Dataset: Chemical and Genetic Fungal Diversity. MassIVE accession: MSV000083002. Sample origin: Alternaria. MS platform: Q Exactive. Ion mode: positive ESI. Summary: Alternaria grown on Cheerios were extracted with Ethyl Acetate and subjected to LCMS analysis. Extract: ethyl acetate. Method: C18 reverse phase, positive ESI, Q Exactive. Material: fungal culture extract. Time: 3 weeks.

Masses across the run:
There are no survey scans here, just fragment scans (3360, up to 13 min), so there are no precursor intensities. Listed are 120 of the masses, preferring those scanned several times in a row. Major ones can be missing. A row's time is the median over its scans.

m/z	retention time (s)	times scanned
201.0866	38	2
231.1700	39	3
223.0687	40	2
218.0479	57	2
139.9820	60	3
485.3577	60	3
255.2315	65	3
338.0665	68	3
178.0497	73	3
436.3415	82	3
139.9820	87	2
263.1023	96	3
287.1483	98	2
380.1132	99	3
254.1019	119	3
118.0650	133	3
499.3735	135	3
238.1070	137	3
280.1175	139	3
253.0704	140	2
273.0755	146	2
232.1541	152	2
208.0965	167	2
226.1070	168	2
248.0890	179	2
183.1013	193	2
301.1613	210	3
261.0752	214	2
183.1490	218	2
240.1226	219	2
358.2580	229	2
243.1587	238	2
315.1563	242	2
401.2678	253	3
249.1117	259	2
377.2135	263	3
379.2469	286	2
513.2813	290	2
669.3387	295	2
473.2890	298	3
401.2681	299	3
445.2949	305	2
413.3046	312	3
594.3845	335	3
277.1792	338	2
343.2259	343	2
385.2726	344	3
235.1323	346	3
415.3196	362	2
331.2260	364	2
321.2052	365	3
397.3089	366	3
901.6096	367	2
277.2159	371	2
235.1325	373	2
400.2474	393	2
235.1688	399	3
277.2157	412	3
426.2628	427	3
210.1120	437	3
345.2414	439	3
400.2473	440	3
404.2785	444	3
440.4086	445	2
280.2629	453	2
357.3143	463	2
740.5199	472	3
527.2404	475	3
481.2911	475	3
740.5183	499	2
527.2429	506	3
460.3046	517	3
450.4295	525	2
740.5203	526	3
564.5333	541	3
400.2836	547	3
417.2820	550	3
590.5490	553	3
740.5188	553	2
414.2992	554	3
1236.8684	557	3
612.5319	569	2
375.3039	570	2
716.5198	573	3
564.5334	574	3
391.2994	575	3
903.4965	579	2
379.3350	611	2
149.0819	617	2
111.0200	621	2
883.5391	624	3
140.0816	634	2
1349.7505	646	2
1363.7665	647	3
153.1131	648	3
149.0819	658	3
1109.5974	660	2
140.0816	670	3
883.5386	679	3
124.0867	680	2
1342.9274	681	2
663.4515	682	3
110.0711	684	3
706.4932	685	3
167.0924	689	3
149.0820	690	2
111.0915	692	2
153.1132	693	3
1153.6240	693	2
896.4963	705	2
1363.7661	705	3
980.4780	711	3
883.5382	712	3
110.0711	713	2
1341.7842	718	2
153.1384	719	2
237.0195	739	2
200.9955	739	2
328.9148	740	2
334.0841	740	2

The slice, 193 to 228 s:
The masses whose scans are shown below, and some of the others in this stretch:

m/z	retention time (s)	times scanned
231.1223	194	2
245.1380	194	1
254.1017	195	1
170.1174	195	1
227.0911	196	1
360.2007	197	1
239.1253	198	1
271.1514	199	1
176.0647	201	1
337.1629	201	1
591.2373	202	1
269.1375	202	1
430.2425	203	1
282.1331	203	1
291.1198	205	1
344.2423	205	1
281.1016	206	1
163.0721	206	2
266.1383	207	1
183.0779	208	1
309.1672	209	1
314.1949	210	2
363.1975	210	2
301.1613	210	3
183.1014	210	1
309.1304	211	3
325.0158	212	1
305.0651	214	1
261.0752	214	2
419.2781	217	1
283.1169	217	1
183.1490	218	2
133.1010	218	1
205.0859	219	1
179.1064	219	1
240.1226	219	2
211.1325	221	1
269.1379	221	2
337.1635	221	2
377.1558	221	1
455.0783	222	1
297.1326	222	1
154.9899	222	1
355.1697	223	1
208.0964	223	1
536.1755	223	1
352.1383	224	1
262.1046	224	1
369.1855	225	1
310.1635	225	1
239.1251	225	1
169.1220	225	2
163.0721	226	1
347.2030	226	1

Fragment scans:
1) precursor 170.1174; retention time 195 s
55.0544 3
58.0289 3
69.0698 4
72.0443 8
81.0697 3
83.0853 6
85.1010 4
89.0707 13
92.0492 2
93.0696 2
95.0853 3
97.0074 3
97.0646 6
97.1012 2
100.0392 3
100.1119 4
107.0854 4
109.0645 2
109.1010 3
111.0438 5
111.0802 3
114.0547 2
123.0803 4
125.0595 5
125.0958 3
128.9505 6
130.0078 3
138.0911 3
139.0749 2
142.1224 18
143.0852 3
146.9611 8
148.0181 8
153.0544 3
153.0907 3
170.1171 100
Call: Ion C9H16NO2+, likely [M+H]+ of C9H15NO2; structure open.
Peaks:
  m/z 170.1171 C9H16NO2+ (precursor)
  m/z 153.0907 C9H13O2+ loss of NH3
  m/z 142.1224 C8H16NO+ loss of CO
  m/z 139.0749 C8H11O2+ loss of CH5N
  m/z 138.0911 C8H12NO+ loss of CH4O
  m/z 125.0958 C8H13O+ loss of CH3NO
  m/z 125.0595 C7H9O2+ loss of C2H7N
  m/z 123.0803 C8H11O+ loss of CH5NO
  m/z 114.0547 C5H8NO2+ loss of C4H8
  m/z 111.0802 C7H11O+ loss of C2H5NO
  m/z 111.0438 C6H7O2+ loss of C3H9N
  m/z 109.1010 C8H13+ loss of CH3NO2
  m/z 109.0645 C7H9O+ loss of C2H7NO
  m/z 107.0854 C8H11+ loss of CH5NO2
  m/z 100.1119 C6H14N+ loss of C3H2O2
  m/z 100.0392 C4H6NO2+ loss of C5H10
  m/z 97.1012 C7H13+ loss of C2H3NO2
  m/z 97.0646 C6H9O+ loss of C3H7NO
  m/z 95.0853 C7H11+ loss of C2H5NO2
  m/z 93.0696 C7H9+ loss of C2H7NO2
  m/z 92.0492 C6H6N+
  m/z 85.1010 C6H13+ loss of C3H3NO2
  m/z 83.0853 C6H11+ loss of C3H5NO2
  m/z 81.0697 C6H9+ loss of C3H7NO2
  m/z 72.0443 C3H6NO+ loss of C6H10O
  m/z 69.0698 C5H9+ loss of C4H7NO2
  m/z 58.0289 C2H4NO+ loss of C7H12O
  m/z 55.0544 C4H7+ loss of C5H9NO2

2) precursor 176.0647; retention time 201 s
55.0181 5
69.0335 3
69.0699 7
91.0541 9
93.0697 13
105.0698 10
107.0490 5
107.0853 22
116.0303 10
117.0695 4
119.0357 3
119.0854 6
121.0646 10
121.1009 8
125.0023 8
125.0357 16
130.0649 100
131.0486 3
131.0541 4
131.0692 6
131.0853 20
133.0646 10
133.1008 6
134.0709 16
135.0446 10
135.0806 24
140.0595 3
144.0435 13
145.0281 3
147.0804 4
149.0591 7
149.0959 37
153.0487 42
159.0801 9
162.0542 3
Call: By mass alone: 131.0853 C10H11+, 105.0698 C8H9+. No formula scored well. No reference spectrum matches.

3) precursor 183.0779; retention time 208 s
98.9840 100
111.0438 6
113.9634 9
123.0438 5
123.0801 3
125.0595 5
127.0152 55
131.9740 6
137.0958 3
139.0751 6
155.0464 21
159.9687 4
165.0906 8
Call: [M+H]+ of C6H15O4P; best candidate, uncertain: Triethyl phosphate, CCOP(=O)(OCC)OCC. A better scan would help confirm this.
Ranked candidates for C6H15O4P [M+H]+:
  Triethyl phosphate, CCOP(=O)(OCC)OCC (61%)
  not listed (39%)
Peaks:
  m/z 155.0464 C4H12O4P+ loss of C2H4
  m/z 127.0152 C2H8O4P+ loss of C4H8
  m/z 98.9840 H4O4P+ loss of C6H12

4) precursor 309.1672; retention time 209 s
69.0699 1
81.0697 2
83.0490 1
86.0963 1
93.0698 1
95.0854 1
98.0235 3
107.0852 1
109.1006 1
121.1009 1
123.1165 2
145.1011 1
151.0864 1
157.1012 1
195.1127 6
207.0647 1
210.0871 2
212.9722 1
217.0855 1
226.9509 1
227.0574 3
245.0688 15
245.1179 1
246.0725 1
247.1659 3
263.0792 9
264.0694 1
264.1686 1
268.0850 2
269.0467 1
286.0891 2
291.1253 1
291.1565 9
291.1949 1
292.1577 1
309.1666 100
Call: Tentative composition C15H26NaO5+. Another ion of the same compound would help confirm this.

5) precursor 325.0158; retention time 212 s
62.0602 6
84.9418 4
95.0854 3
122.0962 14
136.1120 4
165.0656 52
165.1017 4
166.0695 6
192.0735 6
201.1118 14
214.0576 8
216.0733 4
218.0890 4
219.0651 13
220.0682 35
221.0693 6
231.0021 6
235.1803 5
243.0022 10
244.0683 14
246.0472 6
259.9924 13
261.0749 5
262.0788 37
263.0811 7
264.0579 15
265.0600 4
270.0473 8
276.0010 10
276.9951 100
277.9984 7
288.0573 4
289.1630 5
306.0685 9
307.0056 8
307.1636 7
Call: By mass alone: 122.0962 C8H12N+, 62.0602 C2H8NO+. No formula scored well. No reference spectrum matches.

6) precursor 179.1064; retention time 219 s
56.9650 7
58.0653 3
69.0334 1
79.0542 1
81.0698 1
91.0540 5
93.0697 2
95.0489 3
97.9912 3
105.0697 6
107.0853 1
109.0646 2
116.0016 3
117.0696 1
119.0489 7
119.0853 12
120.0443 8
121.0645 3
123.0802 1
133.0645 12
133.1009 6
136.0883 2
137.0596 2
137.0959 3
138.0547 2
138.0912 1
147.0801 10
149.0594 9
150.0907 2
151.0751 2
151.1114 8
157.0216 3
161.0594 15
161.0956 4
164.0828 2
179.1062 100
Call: The ion is C11H15O2+.
Peaks:
  m/z 179.1062 C11H15O2+ (precursor)
  m/z 164.0828 C10H12O2+•
  m/z 161.0956 C11H13O+ loss of H2O
  m/z 151.1114 C10H15O+ loss of CO
  m/z 151.0751 C9H11O2+ loss of C2H4
  m/z 149.0594 C9H9O2+ loss of C2H6
  m/z 147.0801 C10H11O+ loss of CH4O
  m/z 137.0959 C9H13O+ loss of C2H2O
  m/z 137.0596 C8H9O2+ loss of C3H6
  m/z 136.0883 C9H12O+•
  m/z 133.1009 C10H13+ loss of CH2O2
  m/z 133.0645 C9H9O+ loss of C2H6O
  m/z 123.0802 C8H11O+ loss of C3H4O
  m/z 121.0645 C8H9O+ loss of C3H6O
  m/z 119.0853 C9H11+ loss of C2H4O2
  m/z 119.0489 C8H7O+ loss of C3H8O
  m/z 117.0696 C9H9+ loss of C2H6O2
  m/z 109.0646 C7H9O+ loss of C4H6O
  m/z 107.0853 C8H11+ loss of C3H4O2
  m/z 105.0697 C8H9+ loss of C3H6O2
  m/z 95.0489 C6H7O+ loss of C5H8O
  m/z 93.0697 C7H9+ loss of C4H6O2
  m/z 91.0540 C7H7+ loss of C4H8O2
  m/z 81.0698 C6H9+ loss of C5H6O2
  m/z 79.0542 C6H7+ loss of C5H8O2
  m/z 69.0334 C4H5O+ loss of C7H10O

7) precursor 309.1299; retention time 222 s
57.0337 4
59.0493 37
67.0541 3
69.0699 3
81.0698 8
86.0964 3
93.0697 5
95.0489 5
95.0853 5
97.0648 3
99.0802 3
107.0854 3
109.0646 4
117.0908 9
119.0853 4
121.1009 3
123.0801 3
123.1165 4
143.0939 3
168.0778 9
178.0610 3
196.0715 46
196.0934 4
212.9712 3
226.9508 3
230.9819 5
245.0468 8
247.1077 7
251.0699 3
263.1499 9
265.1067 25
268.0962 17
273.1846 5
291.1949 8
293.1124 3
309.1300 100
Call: Tentative composition C14H22NaO6+. This spectrum alone may not be enough to confirm it.

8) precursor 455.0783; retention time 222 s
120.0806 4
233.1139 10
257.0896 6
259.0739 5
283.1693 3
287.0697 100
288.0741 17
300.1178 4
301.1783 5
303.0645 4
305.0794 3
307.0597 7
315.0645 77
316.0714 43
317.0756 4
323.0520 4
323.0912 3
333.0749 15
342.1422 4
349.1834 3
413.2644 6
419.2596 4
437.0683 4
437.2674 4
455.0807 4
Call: Formula candidates: C15H23N2O10S2+, score 0.12. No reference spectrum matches.

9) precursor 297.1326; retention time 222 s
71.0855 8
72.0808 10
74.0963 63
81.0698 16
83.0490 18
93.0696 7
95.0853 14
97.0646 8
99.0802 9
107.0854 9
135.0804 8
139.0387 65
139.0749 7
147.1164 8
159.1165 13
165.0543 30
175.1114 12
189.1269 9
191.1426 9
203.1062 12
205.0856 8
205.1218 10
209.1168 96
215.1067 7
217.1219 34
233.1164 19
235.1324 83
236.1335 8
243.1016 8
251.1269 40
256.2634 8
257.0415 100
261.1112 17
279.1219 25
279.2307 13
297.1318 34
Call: Ion C15H21O6+, likely [M+H]+ of C15H20O6; structure open.
Peaks:
  m/z 297.1318 C15H21O6+ (precursor)
  m/z 279.1219 C15H19O5+ loss of H2O
  m/z 261.1112 C15H17O4+ loss of 2 H2O
  m/z 251.1269 C14H19O4+ loss of CH2O2
  m/z 243.1016 C15H15O3+ loss of 3 H2O
  m/z 235.1324 C14H19O3+ loss of CH2O3
  m/z 233.1164 C14H17O3+ loss of CH2O2 + H2O
  m/z 217.1219 C14H17O2+ loss of CH4O4
  m/z 215.1067 C14H15O2+
  m/z 209.1168 C12H17O3+ loss of C3H4O3
  m/z 205.1218 C13H17O2+ loss of C2H4O4
  m/z 205.0856 C12H13O3+ loss of C3H8O3
  m/z 203.1062 C13H15O2+ loss of C2H6O4
  m/z 191.1426 C13H19O+ loss of C2H2O5
  m/z 189.1269 C13H17O+ loss of C2H4O5
  m/z 175.1114 C12H15O+ loss of C3H6O5
  m/z 165.0543 C9H9O3+ loss of C6H12O3
  m/z 159.1165 C12H15+ loss of C3H6O6
  m/z 147.1164 C11H15+ loss of C4H6O6
  m/z 139.0749 C8H11O2+ loss of C7H10O4
  m/z 139.0387 C7H7O3+ loss of C8H14O3
  m/z 135.0804 C9H11O+ loss of C6H10O5
  m/z 107.0854 C8H11+ loss of C7H10O6
  m/z 99.0802 C6H11O+ loss of C9H10O5
  m/z 97.0646 C6H9O+
  m/z 95.0853 C7H11+
  m/z 93.0696 C7H9+
  m/z 83.0490 C5H7O+
  m/z 81.0698 C6H9+
  m/z 71.0855 C5H11+

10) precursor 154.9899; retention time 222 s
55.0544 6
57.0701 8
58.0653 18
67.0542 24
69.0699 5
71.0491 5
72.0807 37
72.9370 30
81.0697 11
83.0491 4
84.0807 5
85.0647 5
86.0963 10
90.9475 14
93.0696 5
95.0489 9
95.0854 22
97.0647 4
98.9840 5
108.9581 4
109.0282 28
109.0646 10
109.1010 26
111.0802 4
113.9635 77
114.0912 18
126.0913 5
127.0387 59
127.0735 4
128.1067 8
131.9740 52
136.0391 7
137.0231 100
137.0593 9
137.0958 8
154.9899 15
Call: Likely iron adduct ion: FeC4H7N2O+.

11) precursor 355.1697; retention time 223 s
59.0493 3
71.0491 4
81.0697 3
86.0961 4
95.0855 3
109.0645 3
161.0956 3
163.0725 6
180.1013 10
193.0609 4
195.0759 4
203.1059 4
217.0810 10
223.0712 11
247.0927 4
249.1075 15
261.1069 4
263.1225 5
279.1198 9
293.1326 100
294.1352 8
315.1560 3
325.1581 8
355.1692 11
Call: Tentative composition C12H24N6NaO5+. Another ion of the same compound would help confirm this.
Peaks:
  m/z 355.1692 C12H24N6NaO5+ (precursor)
  m/z 325.1581 C11H22N6NaO4+ loss of CH2O
  m/z 293.1326 C10H18N6NaO3+ loss of C2H6O2
  m/z 263.1225 C9H16N6NaO2+ loss of C3H8O3
  m/z 249.1075 C8H14N6NaO2+ loss of C4H10O3
  m/z 223.0712 C10H11N2O4+
  m/z 217.0810 C8H13N2O5+ loss of C4H11N4Na
  m/z 86.0961 C5H12N+

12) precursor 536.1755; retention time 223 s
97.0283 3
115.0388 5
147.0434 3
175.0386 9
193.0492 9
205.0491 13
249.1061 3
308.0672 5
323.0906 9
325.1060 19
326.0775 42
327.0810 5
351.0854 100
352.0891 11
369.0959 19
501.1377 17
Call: Ion C25H30NO12+, likely [M+NH4]+ of C25H26O12; structure open.

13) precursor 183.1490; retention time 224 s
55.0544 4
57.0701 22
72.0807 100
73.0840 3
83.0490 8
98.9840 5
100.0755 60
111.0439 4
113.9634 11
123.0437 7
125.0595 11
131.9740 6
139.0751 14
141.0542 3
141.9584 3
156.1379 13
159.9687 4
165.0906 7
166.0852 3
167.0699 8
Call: Tentative composition C10H19N2O+. Another ion of the same compound would help confirm this.
Peaks:
  m/z 156.1379 C9H18NO+ loss of HCN
  m/z 100.0755 C5H10NO+ loss of C5H9N
  m/z 83.0490 C5H7O+ loss of C5H12N2
  m/z 72.0807 C4H10N+ loss of C6H9NO
  m/z 57.0701 C4H9+ loss of C6H10N2O
  m/z 55.0544 C4H7+ loss of C6H12N2O

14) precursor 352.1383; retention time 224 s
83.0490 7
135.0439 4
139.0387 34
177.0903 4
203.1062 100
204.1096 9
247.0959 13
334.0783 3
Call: Tentative composition C17H22NO7+.
Peaks:
  m/z 247.0959 C14H15O4+ loss of C3H7NO3
  m/z 203.1062 C13H15O2+ loss of C4H7NO5
  m/z 177.0903 C11H13O2+ loss of C6H9NO5
  m/z 139.0387 C7H7O3+
  m/z 135.0439 C8H7O2+
  m/z 83.0490 C5H7O+

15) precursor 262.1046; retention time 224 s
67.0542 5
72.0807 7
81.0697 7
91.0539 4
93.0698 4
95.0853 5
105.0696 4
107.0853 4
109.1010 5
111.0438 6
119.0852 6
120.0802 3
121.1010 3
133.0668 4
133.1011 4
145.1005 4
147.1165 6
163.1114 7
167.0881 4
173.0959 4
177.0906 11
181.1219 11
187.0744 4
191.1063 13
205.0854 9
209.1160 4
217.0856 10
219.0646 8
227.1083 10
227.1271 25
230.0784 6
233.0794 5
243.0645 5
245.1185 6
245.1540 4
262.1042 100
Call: Ion C12H17NNaO4+, likely [M+Na]+ of C12H17NO4; structure open. A better scan would help confirm this.
Ranked candidates for C12H17NO4 [M+Na]+:
  Dihydroisoflavipucine, Cc1cc2c(c(=O)[nH]1)OC(C(O)CC(C)C)O2 (14%)
  not listed (86%)
Peaks:
  m/z 262.1042 C12H17NNaO4+ (precursor)
  m/z 230.0784 C11H13NNaO3+ loss of CH4O
  m/z 209.1160 C12H17O3+ loss of NNaO
  m/z 205.0854 C12H13O3+
  m/z 191.1063 C12H15O2+ loss of H2NNaO2
  m/z 187.0744 C12H11O2+
  m/z 181.1219 C11H17O2+ loss of CNNaO2
  m/z 177.0906 C11H13O2+ loss of CH4NNaO2
  m/z 173.0959 C12H13O+
  m/z 163.1114 C11H15O+ loss of CH2NNaO3
  m/z 147.1165 C11H15+ loss of CH2NNaO4
  m/z 145.1005 C11H13+ loss of CH4NNaO4
  m/z 133.1011 C10H13+ loss of C2H4NNaO4
  m/z 121.1010 C9H13+ loss of C3H4NNaO4
  m/z 120.0802 C8H10N+ loss of C4H7NaO4
  m/z 119.0852 C9H11+ loss of C3H6NNaO4
  m/z 111.0438 C6H7O2+ loss of C6H10NNaO2
  m/z 109.1010 C8H13+ loss of C4H4NNaO4
  m/z 107.0853 C8H11+ loss of C4H6NNaO4
  m/z 105.0696 C8H9+ loss of C4H8NNaO4
  m/z 95.0853 C7H11+ loss of C5H6NNaO4
  m/z 93.0698 C7H9+ loss of C5H8NNaO4
  m/z 91.0539 C7H7+ loss of C5H10NNaO4
  m/z 81.0697 C6H9+ loss of C6H8NNaO4
  m/z 72.0807 C4H10N+ loss of C8H7NaO4
  m/z 67.0542 C5H7+ loss of C7H10NNaO4

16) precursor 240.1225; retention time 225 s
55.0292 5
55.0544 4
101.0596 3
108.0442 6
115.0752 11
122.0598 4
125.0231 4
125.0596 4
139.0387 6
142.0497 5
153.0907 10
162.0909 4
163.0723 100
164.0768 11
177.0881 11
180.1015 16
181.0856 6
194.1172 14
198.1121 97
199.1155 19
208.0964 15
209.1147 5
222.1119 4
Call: Ion C12H18NO4+, likely [M+H]+ of C12H17NO4; structure open.
Peaks:
  m/z 222.1119 C12H16NO3+ loss of H2O
  m/z 208.0964 C11H14NO3+ loss of CH4O
  m/z 198.1121 C10H16NO3+ loss of C2H2O
  m/z 194.1172 C11H16NO2+ loss of CH2O2
  m/z 181.0856 C10H13O3+ loss of C2H5NO
  m/z 180.1015 C10H14NO2+ loss of C2H4O2
  m/z 162.0909 C10H12NO+ loss of C2H6O3
  m/z 153.0907 C9H13O2+ loss of C3H5NO2
  m/z 142.0497 C6H8NO3+ loss of C6H10O
  m/z 139.0387 C7H7O3+ loss of C5H11NO
  m/z 125.0231 C6H5O3+ loss of C6H13NO
  m/z 122.0598 C7H8NO+ loss of C5H10O3
  m/z 115.0752 C6H11O2+ loss of C6H7NO2
  m/z 108.0442 C6H6NO+ loss of C6H12O3

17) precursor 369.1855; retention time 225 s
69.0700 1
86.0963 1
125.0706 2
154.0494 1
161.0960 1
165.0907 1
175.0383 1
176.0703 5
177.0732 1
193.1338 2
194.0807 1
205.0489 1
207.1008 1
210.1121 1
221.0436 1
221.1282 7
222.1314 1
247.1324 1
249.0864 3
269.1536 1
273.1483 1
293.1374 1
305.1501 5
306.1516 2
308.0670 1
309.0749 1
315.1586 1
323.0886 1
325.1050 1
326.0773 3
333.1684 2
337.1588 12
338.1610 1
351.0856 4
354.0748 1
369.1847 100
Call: [M+Na]+ of C13H26N6O5; best candidate, uncertain: COCNc1nc(N(COC)COC)nc(N(COC)COC)n1. Another ion of the same compound would help confirm this.
Peaks:
  m/z 369.1847 C13H26N6NaO5+ (precursor)
  m/z 337.1588 C12H22N6NaO4+ loss of CH4O
  m/z 194.0807 C10H12NO3+
  m/z 193.1338 C11H17N2O+ loss of C2H9N4NaO4
  m/z 176.0703 C10H10NO2+
  m/z 154.0494 C7H8NO3+
  m/z 125.0706 C6H9N2O+
  m/z 86.0963 C5H12N+
  m/z 69.0700 C5H9+

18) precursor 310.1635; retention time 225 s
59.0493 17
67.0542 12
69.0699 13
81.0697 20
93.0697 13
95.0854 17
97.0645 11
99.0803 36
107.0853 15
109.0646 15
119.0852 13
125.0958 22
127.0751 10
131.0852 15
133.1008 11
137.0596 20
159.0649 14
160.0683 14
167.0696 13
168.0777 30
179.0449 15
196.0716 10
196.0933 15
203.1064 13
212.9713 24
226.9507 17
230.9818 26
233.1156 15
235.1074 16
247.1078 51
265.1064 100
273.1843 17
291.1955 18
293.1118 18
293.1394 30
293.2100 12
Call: Ion C16H24NO5+, likely [M+NH4]+ of C16H20O5; structure open.
Peaks:
  m/z 265.1064 C14H17O5+ loss of C2H7N
  m/z 203.1064 C13H15O2+ loss of C3H9NO3
  m/z 168.0777 C9H12O3+•
  m/z 167.0696 C9H11O3+ loss of C7H13NO2
  m/z 159.0649 C7H11O4+ loss of C9H13NO
  m/z 137.0596 C8H9O2+ loss of C8H15NO3
  m/z 133.1008 C10H13+ loss of C6H11NO5
  m/z 131.0852 C10H11+ loss of C6H13NO5
  m/z 127.0751 C7H11O2+ loss of C9H13NO3
  m/z 125.0958 C8H13O+ loss of C8H11NO4
  m/z 119.0852 C9H11+ loss of C7H13NO5
  m/z 109.0646 C7H9O+
  m/z 107.0853 C8H11+
  m/z 99.0803 C6H11O+
  m/z 97.0645 C6H9O+
  m/z 95.0854 C7H11+
  m/z 93.0697 C7H9+
  m/z 81.0697 C6H9+
  m/z 69.0699 C5H9+
  m/z 67.0542 C5H7+
  m/z 59.0493 C3H7O+

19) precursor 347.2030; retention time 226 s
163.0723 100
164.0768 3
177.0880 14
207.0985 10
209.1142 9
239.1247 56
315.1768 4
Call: Appears at about the same time as scan 17, and the two masses fit one molecule, C13H26N6O5, as [M+Na]+ there and [M+H]+ here. [M+H]+ of C13H26N6O5; best candidate, uncertain: COCNc1nc(N(COC)COC)nc(N(COC)COC)n1.
Ranked candidates for C13H26N6O5 [M+H]+:
  COCNc1nc(N(COC)COC)nc(N(COC)COC)n1 (69%)
  not listed (31%)
Peaks:
  m/z 315.1768 C12H23N6O4+ loss of CH4O
  m/z 177.0880 C7H9N6+
  m/z 163.0723 C6H7N6+

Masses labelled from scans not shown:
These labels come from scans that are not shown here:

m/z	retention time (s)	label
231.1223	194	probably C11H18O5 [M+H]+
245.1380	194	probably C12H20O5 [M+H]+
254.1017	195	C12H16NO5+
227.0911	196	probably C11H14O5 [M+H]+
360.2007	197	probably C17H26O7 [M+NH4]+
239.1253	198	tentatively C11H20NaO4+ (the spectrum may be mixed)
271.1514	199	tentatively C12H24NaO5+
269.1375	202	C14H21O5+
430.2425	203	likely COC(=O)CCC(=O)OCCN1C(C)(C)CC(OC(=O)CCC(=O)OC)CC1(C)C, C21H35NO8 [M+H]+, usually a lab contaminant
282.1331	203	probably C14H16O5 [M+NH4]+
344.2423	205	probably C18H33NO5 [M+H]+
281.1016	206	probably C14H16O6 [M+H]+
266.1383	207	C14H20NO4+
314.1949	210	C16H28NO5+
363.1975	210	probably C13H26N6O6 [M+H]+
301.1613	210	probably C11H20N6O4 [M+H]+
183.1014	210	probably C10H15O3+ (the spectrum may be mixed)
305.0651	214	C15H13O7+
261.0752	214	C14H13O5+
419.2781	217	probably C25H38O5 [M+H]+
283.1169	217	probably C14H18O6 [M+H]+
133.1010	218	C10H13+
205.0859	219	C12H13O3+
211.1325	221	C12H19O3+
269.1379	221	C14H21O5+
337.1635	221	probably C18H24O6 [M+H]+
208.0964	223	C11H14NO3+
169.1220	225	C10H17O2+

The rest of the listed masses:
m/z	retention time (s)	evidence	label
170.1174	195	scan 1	probably C9H15NO2 [M+H]+
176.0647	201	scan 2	unknown
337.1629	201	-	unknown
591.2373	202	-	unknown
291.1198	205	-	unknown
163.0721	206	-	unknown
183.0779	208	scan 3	tentatively Triethyl phosphate, C6H15O4P [M+H]+, usually a lab contaminant
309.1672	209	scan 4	tentatively C15H26NaO5+
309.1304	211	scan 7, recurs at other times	tentatively C14H22NaO6+ (perhaps background, or a peak's tail)
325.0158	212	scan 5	unknown
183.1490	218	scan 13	tentatively C10H19N2O+
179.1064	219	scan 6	C11H15O2+
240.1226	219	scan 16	probably C12H17NO4 [M+H]+
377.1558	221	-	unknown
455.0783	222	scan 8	unknown
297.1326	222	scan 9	probably C15H20O6 [M+H]+
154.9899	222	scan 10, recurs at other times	probably an iron adduct ion (perhaps background, or a peak's tail)
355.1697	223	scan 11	tentatively C12H24N6NaO5+
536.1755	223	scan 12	probably C25H26O12 [M+NH4]+
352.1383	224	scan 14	tentatively C17H22NO7+
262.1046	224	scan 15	probably C12H17NO4 [M+Na]+
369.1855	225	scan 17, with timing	probably [M+Na]+ of the molecule that gives 347.2030 (tentatively COCNc1nc(N(COC)COC)nc(N(COC)COC)n1), usually a lab contaminant
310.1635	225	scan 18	probably C16H20O5 [M+NH4]+
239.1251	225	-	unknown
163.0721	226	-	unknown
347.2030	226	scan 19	tentatively COCNc1nc(N(COC)COC)nc(N(COC)COC)n1, C13H26N6O5 [M+H]+, usually a lab contaminant

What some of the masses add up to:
- At 226 s, 2 masses probably come from one molecule, tentatively COCNc1nc(N(COC)COC)nc(N(COC)COC)n1 (C13H26N6O5), usually a lab contaminant: 347.2030 [M+H]+ and 369.1855 [M+Na]+.